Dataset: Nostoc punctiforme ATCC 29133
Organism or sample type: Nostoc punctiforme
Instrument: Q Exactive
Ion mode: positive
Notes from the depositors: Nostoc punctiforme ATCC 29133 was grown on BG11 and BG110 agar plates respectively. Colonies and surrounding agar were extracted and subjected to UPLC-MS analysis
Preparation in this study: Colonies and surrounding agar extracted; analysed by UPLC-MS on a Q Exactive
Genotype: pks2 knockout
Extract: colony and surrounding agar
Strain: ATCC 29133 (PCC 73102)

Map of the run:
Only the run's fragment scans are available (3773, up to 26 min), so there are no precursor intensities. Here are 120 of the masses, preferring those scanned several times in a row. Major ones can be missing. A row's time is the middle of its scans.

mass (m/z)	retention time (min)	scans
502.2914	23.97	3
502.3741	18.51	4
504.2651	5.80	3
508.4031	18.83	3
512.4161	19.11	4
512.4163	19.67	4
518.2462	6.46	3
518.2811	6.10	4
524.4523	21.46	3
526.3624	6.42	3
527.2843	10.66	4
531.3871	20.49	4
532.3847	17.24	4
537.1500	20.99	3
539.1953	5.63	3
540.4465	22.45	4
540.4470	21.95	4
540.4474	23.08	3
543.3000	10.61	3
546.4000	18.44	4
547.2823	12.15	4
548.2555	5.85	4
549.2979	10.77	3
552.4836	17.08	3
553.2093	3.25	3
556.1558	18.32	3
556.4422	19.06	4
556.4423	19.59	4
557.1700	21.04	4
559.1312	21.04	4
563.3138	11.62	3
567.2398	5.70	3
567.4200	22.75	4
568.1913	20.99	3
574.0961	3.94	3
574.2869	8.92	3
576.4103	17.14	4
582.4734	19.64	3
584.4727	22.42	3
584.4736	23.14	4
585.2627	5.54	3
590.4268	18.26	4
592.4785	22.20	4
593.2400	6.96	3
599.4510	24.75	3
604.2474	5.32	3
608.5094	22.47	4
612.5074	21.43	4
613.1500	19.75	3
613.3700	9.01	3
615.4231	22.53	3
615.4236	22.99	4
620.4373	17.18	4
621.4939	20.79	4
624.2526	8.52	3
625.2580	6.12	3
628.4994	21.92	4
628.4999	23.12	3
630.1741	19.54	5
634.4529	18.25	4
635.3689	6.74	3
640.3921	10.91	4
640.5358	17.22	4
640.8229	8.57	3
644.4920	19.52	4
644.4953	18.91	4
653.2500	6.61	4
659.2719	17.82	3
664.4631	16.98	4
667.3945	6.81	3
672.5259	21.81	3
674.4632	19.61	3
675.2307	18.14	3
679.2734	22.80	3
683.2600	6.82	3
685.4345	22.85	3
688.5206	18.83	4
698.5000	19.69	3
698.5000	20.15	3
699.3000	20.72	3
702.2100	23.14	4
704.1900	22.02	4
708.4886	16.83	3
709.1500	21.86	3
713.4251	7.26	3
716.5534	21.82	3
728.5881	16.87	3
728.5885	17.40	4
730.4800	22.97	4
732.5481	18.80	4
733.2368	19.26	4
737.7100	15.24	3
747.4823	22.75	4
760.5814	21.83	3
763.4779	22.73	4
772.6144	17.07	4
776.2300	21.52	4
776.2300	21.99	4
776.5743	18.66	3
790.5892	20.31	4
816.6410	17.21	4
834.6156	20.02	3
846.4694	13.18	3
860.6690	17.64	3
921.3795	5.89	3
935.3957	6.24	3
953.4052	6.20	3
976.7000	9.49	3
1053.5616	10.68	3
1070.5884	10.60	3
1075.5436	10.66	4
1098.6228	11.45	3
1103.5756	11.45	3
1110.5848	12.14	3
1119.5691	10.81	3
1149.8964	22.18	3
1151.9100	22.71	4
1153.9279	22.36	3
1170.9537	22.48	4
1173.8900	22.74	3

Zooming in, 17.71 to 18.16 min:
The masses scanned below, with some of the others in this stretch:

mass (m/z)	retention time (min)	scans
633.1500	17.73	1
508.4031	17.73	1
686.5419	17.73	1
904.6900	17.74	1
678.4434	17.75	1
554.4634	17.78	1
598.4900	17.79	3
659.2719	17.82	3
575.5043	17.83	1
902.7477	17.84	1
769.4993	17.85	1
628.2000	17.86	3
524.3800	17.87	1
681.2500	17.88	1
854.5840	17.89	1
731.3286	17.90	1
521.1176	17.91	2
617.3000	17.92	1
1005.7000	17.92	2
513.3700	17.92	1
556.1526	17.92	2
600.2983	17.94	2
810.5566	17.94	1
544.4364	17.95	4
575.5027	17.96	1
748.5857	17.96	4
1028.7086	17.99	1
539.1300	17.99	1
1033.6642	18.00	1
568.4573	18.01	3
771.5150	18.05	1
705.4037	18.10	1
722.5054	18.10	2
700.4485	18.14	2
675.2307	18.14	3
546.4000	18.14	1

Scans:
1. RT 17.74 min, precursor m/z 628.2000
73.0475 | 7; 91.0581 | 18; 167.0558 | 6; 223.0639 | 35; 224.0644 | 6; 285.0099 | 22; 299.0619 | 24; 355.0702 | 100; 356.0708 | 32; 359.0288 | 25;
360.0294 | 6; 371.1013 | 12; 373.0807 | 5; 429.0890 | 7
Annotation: Reads as siloxane background ion.

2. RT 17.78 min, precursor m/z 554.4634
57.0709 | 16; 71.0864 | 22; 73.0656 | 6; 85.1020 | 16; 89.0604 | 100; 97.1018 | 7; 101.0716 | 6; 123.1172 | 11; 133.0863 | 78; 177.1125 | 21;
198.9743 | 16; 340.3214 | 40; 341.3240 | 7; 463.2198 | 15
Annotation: [M+NH4]+ of C29H60O8; a weak lead is CCCCCCCCCCCCCCCOCCOCCOCCOCCOCCOCCOCCO or something close to it. Likely class: Organooxygen compounds.
Peaks:
- 57.0709 = C4H9+
- 71.0864 = C5H11+
- 73.0656 = C4H9O+
- 85.1020 = C6H13+
- 97.1018 = C7H13+
- 123.1172 = C9H15+

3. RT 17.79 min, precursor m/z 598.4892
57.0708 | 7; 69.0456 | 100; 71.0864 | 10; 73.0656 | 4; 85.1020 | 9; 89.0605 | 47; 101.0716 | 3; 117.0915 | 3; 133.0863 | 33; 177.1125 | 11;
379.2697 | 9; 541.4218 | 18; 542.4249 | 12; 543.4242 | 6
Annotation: Composition C31H68NO9+; not identified further.

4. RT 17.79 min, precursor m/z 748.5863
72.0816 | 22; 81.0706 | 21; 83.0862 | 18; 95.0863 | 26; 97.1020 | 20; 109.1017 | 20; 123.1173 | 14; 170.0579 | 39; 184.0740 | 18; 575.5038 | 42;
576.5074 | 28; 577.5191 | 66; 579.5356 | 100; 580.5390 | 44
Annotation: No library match. Formula: undetermined. Small ions: 123.1173 C9H15+, 109.1017 C8H13+, 97.1020 C7H13+, 95.0863 C7H11+, 83.0862 C6H11+, 81.0706 C6H9+, 72.0816 C4H10N+.

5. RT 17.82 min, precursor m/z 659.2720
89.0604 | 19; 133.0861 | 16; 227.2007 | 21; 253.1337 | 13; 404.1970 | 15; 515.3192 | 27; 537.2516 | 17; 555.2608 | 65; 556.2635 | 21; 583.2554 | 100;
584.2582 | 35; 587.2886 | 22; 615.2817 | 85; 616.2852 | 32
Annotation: Ion formula probably C35H39N4O9+. This spectrum alone may not be enough to confirm it.
Peaks:
- 227.2007 = C14H27O2+
- 253.1337 = C16H17N2O+
- 404.1970 = C24H26N3O3+
- 587.2886 = C33H39N4O6+ loss of C2O3
- 615.2817 = C34H39N4O7+ loss of CO2

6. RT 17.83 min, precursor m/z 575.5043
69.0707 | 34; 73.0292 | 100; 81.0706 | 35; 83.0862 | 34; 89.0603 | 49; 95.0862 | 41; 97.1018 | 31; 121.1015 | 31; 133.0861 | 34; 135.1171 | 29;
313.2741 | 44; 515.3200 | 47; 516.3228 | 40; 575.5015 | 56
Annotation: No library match. Formula: undetermined. Small ions: 135.1171 C10H15+, 121.1015 C9H13+, 97.1018 C7H13+, 95.0862 C7H11+, 89.0603 C4H9O2+, 83.0862 C6H11+, 81.0706 C6H9+, 73.0292 C3H5O2+, 69.0707 C5H9+.

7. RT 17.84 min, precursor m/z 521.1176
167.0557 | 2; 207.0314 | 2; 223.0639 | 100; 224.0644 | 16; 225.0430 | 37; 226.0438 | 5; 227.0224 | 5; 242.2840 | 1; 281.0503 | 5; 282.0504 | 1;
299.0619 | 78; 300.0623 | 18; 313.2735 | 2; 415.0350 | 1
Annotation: Reads as siloxane background ion.

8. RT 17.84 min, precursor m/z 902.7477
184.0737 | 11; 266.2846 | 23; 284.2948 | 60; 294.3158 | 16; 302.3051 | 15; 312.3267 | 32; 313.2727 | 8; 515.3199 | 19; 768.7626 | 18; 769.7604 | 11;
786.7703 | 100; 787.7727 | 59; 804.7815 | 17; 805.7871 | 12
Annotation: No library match. Formula: undetermined.

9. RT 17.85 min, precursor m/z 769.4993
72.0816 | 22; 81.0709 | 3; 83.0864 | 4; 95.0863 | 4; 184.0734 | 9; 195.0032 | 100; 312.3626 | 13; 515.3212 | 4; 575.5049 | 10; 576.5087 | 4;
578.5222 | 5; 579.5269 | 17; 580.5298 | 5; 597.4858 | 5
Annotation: C40H75NaO10P+; most likely C40H75O10P as [M+Na]+. No structure assigned. Likely class: Glycerophospholipids.
Peaks:
- 95.0863 = C7H11+
- 195.0032 = C3H9NaO6P+

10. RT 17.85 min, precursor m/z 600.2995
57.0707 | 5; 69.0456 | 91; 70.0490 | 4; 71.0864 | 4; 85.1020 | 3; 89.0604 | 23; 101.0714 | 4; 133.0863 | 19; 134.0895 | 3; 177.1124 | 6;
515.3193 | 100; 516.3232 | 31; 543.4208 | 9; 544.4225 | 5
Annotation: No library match. Formula: undetermined. Small ions: 89.0604 C4H9O2+, 69.0456 C3H5N2+.

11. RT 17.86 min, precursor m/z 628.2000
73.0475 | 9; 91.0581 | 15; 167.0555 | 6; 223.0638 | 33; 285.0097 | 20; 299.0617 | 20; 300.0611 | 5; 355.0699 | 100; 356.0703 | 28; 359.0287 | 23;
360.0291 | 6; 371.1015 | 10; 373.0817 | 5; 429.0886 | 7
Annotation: Reads as siloxane background ion.

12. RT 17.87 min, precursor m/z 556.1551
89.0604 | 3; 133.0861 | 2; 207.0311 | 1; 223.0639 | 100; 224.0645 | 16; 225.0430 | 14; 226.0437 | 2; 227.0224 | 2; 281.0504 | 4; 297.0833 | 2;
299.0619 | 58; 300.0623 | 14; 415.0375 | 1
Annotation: Reads as siloxane background ion.

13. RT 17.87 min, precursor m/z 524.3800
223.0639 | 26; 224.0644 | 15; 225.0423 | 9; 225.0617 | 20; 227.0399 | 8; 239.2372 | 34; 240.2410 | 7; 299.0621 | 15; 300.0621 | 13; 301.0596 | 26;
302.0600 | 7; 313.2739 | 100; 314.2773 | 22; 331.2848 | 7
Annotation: C26H54NO9+; most likely C26H50O9 as [M+NH4]+. No structure assigned.
Peaks:
- 225.0617 = C7H13O8+
- 227.0399 = C6H11O9+
- 239.2372 = C16H31O+
- 313.2739 = C19H37O3+
- 331.2848 = C19H39O4+

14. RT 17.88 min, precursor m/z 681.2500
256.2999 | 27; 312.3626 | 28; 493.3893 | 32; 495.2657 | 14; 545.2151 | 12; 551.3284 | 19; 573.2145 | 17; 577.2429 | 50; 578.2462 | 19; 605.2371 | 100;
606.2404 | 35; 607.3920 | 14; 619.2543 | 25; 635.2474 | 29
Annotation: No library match. Formula: undetermined. Losses from the precursor: CH2O2 to 635.2474.

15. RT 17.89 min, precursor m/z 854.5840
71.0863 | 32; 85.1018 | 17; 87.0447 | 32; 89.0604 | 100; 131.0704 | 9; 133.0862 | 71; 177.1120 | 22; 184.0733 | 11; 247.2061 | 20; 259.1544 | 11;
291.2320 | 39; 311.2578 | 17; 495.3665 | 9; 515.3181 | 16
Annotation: [M+NH4]+ of C43H80O15; a weak lead is CCCCCCCCCc1ccc(OCCOCCOCCOCCOCCOCCOCCOCCOCCOCCOCCOCCOCCOCCO)cc1 or something close to it.
Peaks:
- 71.0863 = C5H11+
- 85.1018 = C6H13+
- 87.0447 = C4H7O2+
- 89.0604 = C4H9O2+
- 131.0704 = C6H11O3+
- 133.0862 = C6H13O3+
- 177.1120 = C8H17O4+
- 247.2061 = C17H27O+
- 259.1544 = C13H23O5+
- 291.2320 = C19H31O2+
- 311.2578 = C19H35O3+
Structure candidates for C43H80O15 [M+NH4]+, most likely first:
- CCCCCCCCCc1ccc(OCCOCCOCCOCCOCCOCCOCCOCCOCCOCCOCCOCCOCCOCCO)cc1 (0.33)
- CCC(C)CCC(CC)c1ccc(OCCOCCOCCOCCOCCOCCOCCOCCOCCOCCOCCOCCOCCOCCO)cc1 (0.06)
- CCCCCCC(C)(C)c1ccc(OCCOCCOCCOCCOCCOCCOCCOCCOCCOCCOCCOCCOCCOCCO)cc1 (0.04)
- not listed (0.57)

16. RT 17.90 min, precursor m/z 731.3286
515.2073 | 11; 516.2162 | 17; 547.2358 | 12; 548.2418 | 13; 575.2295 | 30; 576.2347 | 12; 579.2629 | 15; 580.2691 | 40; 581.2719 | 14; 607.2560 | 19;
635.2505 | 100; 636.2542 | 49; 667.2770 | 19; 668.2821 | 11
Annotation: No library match. Formula candidates: C39H47N4O10+ 0.14.

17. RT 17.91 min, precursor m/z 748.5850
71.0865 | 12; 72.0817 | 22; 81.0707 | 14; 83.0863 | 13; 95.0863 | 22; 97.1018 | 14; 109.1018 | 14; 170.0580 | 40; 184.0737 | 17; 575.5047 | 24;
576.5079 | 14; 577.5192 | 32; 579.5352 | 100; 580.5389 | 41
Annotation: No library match. Formula: undetermined. Small ions: 109.1018 C8H13+, 97.1018 C7H13+, 95.0863 C7H11+, 83.0863 C6H11+, 81.0707 C6H9+, 72.0817 C4H10N+, 71.0865 C5H11+.

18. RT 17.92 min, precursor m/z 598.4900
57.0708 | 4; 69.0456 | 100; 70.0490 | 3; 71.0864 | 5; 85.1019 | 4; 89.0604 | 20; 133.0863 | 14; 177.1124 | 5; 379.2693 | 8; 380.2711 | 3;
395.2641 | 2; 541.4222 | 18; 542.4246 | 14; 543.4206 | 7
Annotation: Composition C31H68NO9+; not identified further. Much of the strong signal is not assigned to this ion.

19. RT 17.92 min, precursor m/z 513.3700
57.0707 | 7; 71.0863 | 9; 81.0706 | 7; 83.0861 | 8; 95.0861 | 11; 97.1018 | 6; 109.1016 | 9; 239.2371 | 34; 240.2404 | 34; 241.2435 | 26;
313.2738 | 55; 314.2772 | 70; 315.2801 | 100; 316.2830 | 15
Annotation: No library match. Formula: undetermined. Small ions: 109.1016 C8H13+, 97.1018 C7H13+, 95.0861 C7H11+, 83.0861 C6H11+, 81.0706 C6H9+, 71.0863 C5H11+, 57.0707 C4H9+.

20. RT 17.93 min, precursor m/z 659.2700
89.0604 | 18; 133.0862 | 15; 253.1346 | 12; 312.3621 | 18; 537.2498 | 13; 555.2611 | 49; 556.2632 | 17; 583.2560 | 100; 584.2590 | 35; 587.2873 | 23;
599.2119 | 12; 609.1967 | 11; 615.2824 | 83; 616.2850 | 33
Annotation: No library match. Formula: undetermined. Losses from the precursor: CO2 to 615.2824. Small ions: 89.0604 C4H9O2+.

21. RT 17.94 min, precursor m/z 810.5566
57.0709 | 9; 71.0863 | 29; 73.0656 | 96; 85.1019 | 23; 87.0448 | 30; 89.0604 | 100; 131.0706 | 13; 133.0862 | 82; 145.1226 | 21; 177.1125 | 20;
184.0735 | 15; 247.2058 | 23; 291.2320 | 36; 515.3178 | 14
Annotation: [M+NH4]+ of C41H76O14; a weak lead is CCCCCCCCCc1ccc(OCCOCCOCCOCCOCCOCCOCCOCCOCCOCCOCCOCCOCCO)cc1 or something close to it.
Peaks:
- 57.0709 = C4H9+
- 71.0863 = C5H11+
- 73.0656 = C4H9O+
- 85.1019 = C6H13+
- 87.0448 = C4H7O2+
- 89.0604 = C4H9O2+
- 131.0706 = C6H11O3+
- 133.0862 = C6H13O3+
- 145.1226 = C8H17O2+
- 177.1125 = C8H17O4+
- 247.2058 = C17H27O+
- 291.2320 = C19H31O2+
Structure candidates for C41H76O14 [M+NH4]+, most likely first:
- CCCCCCCCCc1ccc(OCCOCCOCCOCCOCCOCCOCCOCCOCCOCCOCCOCCOCCO)cc1 (0.23)
- CCCCCCC(C)(C)c1ccc(OCCOCCOCCOCCOCCOCCOCCOCCOCCOCCOCCOCCOCCO)cc1 (0.05)
- CCC(C)CCC(CC)c1ccc(OCCOCCOCCOCCOCCOCCOCCOCCOCCOCCOCCOCCOCCO)cc1 (0.05)
- CCCCCC(C)(CC)c1ccc(OCCOCCOCCOCCOCCOCCOCCOCCOCCOCCOCCOCCOCCO)cc1 (0.03)
- not listed (0.64)

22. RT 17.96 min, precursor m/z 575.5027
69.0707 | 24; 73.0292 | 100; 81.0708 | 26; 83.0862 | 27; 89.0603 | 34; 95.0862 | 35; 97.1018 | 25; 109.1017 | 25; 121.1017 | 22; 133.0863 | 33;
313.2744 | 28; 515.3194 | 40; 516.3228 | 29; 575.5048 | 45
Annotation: Ion formula probably C37H67O4+.
Peaks:
- 69.0707 = C5H9+
- 73.0292 = C3H5O2+
- 81.0708 = C6H9+
- 83.0862 = C6H11+
- 95.0862 = C7H11+
- 97.1018 = C7H13+
- 109.1017 = C8H13+
- 121.1017 = C9H13+
- 313.2744 = C19H37O3+
- 575.5048 = precursor

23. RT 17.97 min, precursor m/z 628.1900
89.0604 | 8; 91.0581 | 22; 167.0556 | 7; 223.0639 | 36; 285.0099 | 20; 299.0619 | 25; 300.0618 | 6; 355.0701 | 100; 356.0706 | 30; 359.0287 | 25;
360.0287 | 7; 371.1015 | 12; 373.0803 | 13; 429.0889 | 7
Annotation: Reads as siloxane background ion.

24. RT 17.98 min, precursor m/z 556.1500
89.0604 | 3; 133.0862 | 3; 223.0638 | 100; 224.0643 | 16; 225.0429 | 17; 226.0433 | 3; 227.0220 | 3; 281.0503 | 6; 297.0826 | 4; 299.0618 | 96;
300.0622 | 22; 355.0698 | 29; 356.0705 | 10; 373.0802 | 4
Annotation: Reads as siloxane background ion.

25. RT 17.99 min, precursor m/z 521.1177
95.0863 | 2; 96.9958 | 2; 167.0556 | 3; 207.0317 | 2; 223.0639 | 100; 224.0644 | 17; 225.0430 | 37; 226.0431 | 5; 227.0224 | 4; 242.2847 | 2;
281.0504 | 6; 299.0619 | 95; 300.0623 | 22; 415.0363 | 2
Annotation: Reads as siloxane background ion.

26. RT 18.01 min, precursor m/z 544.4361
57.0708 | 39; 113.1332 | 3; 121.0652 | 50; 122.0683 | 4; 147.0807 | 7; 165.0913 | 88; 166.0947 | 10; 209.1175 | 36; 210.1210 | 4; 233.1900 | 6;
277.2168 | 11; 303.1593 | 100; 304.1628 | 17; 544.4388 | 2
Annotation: C34H58NO4+; most likely C34H54O4 as [M+NH4]+. No structure assigned.
Peaks:
- 57.0708 = C4H9+
- 121.0652 = C8H9O+
- 147.0807 = C10H11O+
- 165.0913 = C10H13O2+
- 209.1175 = C12H17O3+
- 233.1900 = C16H25O+
- 277.2168 = C18H29O2+
- 303.1593 = C18H23O4+
- 544.4388 = precursor
Structure candidates for C34H54O4 [M+NH4]+, most likely first:
- CC(C)(C)CC(C)(C)c1ccc(OCCOCCOCCOc2ccc(C(C)(C)CC(C)(C)C)cc2)cc1 (in silico) (0.17)
- not listed (0.83)

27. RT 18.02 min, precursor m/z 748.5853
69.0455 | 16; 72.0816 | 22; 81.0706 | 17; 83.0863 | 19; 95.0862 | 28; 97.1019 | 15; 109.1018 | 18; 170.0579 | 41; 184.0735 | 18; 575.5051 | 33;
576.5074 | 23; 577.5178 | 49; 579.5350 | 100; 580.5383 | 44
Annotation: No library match. Formula: undetermined. Small ions: 109.1018 C8H13+, 97.1019 C7H13+, 95.0862 C7H11+, 83.0863 C6H11+, 81.0706 C6H9+, 72.0816 C4H10N+, 69.0455 C3H5N2+.

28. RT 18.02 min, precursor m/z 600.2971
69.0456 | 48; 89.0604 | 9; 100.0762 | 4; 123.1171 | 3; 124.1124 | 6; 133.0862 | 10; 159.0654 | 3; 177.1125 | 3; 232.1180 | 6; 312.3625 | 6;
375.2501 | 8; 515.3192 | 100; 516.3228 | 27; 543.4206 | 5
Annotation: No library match. Formula: undetermined. Small ions: 124.1124 C8H14N+, 89.0604 C4H9O2+, 69.0456 C3H5N2+.

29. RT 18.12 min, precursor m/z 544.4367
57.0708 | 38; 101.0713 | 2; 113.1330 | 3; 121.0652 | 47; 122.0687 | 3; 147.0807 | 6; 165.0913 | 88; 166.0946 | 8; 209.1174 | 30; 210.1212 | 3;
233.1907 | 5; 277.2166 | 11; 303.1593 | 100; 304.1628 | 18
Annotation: C34H58NO4+; most likely C34H54O4 as [M+NH4]+. No structure assigned.
Peaks:
- 57.0708 = C4H9+
- 121.0652 = C8H9O+
- 147.0807 = C10H11O+
- 165.0913 = C10H13O2+
- 209.1174 = C12H17O3+
- 233.1907 = C16H25O+
- 277.2166 = C18H29O2+
- 303.1593 = C18H23O4+
Structure candidates for C34H54O4 [M+NH4]+, most likely first:
- CC(C)(C)CC(C)(C)c1ccc(OCCOCCOCCOc2ccc(C(C)(C)CC(C)(C)C)cc2)cc1 (in silico) (0.17)
- not listed (0.83)

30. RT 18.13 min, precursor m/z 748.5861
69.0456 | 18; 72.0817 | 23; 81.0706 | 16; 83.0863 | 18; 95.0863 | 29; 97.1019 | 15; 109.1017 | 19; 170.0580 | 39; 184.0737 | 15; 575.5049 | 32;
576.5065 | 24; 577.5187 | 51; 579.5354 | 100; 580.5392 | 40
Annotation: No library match. Formula: undetermined. Small ions: 109.1017 C8H13+, 97.1019 C7H13+, 95.0863 C7H11+, 83.0863 C6H11+, 81.0706 C6H9+, 72.0817 C4H10N+, 69.0456 C3H5N2+.

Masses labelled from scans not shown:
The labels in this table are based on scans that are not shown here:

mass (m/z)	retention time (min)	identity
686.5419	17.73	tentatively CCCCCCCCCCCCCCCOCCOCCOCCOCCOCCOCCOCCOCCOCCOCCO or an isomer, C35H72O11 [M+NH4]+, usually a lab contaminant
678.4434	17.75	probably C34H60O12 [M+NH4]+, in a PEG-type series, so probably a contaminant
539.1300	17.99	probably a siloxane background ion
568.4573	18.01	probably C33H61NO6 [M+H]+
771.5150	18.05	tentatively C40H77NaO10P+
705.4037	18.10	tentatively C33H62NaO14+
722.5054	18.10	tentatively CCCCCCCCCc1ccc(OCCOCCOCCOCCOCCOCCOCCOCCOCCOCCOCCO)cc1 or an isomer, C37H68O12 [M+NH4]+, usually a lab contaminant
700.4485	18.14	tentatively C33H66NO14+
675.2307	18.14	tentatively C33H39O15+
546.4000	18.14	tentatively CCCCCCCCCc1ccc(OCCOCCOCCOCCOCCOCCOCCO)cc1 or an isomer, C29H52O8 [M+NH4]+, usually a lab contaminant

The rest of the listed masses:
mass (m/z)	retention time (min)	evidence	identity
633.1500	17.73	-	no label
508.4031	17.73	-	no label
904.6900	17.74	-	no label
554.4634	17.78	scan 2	tentatively CCCCCCCCCCCCCCCOCCOCCOCCOCCOCCOCCOCCO or an isomer, C29H60O8 [M+NH4]+, usually a lab contaminant
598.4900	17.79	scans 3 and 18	probably C31H68NO9+
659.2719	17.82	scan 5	tentatively C35H39N4O9+
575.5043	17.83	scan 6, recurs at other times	no label (perhaps background, or a peak's tail)
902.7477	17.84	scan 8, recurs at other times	no label (perhaps background, or a peak's tail)
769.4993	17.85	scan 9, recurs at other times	probably C40H75O10P [M+Na]+ (perhaps background, or a peak's tail)
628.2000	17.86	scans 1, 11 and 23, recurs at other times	probably a siloxane background ion (perhaps background, or a peak's tail)
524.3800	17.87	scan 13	probably C26H50O9 [M+NH4]+
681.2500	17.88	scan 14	no label
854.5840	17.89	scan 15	tentatively CCCCCCCCCc1ccc(OCCOCCOCCOCCOCCOCCOCCOCCOCCOCCOCCOCCOCCOCCO)cc1 or an isomer, C43H80O15 [M+NH4]+, usually a lab contaminant
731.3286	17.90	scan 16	no label
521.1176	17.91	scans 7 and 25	probably a siloxane background ion
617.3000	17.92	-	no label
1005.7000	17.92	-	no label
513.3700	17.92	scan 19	no label
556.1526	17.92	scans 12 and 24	probably a siloxane background ion
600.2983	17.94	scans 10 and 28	no label
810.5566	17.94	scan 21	tentatively CCCCCCCCCc1ccc(OCCOCCOCCOCCOCCOCCOCCOCCOCCOCCOCCOCCOCCO)cc1 or an isomer, C41H76O14 [M+NH4]+, usually a lab contaminant
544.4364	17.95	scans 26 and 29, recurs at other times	probably C34H54O4 [M+NH4]+ (perhaps background, or a peak's tail)
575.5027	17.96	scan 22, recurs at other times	tentatively C37H67O4+ (perhaps background, or a peak's tail)
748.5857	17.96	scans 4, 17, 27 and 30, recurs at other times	no label (perhaps background, or a peak's tail)
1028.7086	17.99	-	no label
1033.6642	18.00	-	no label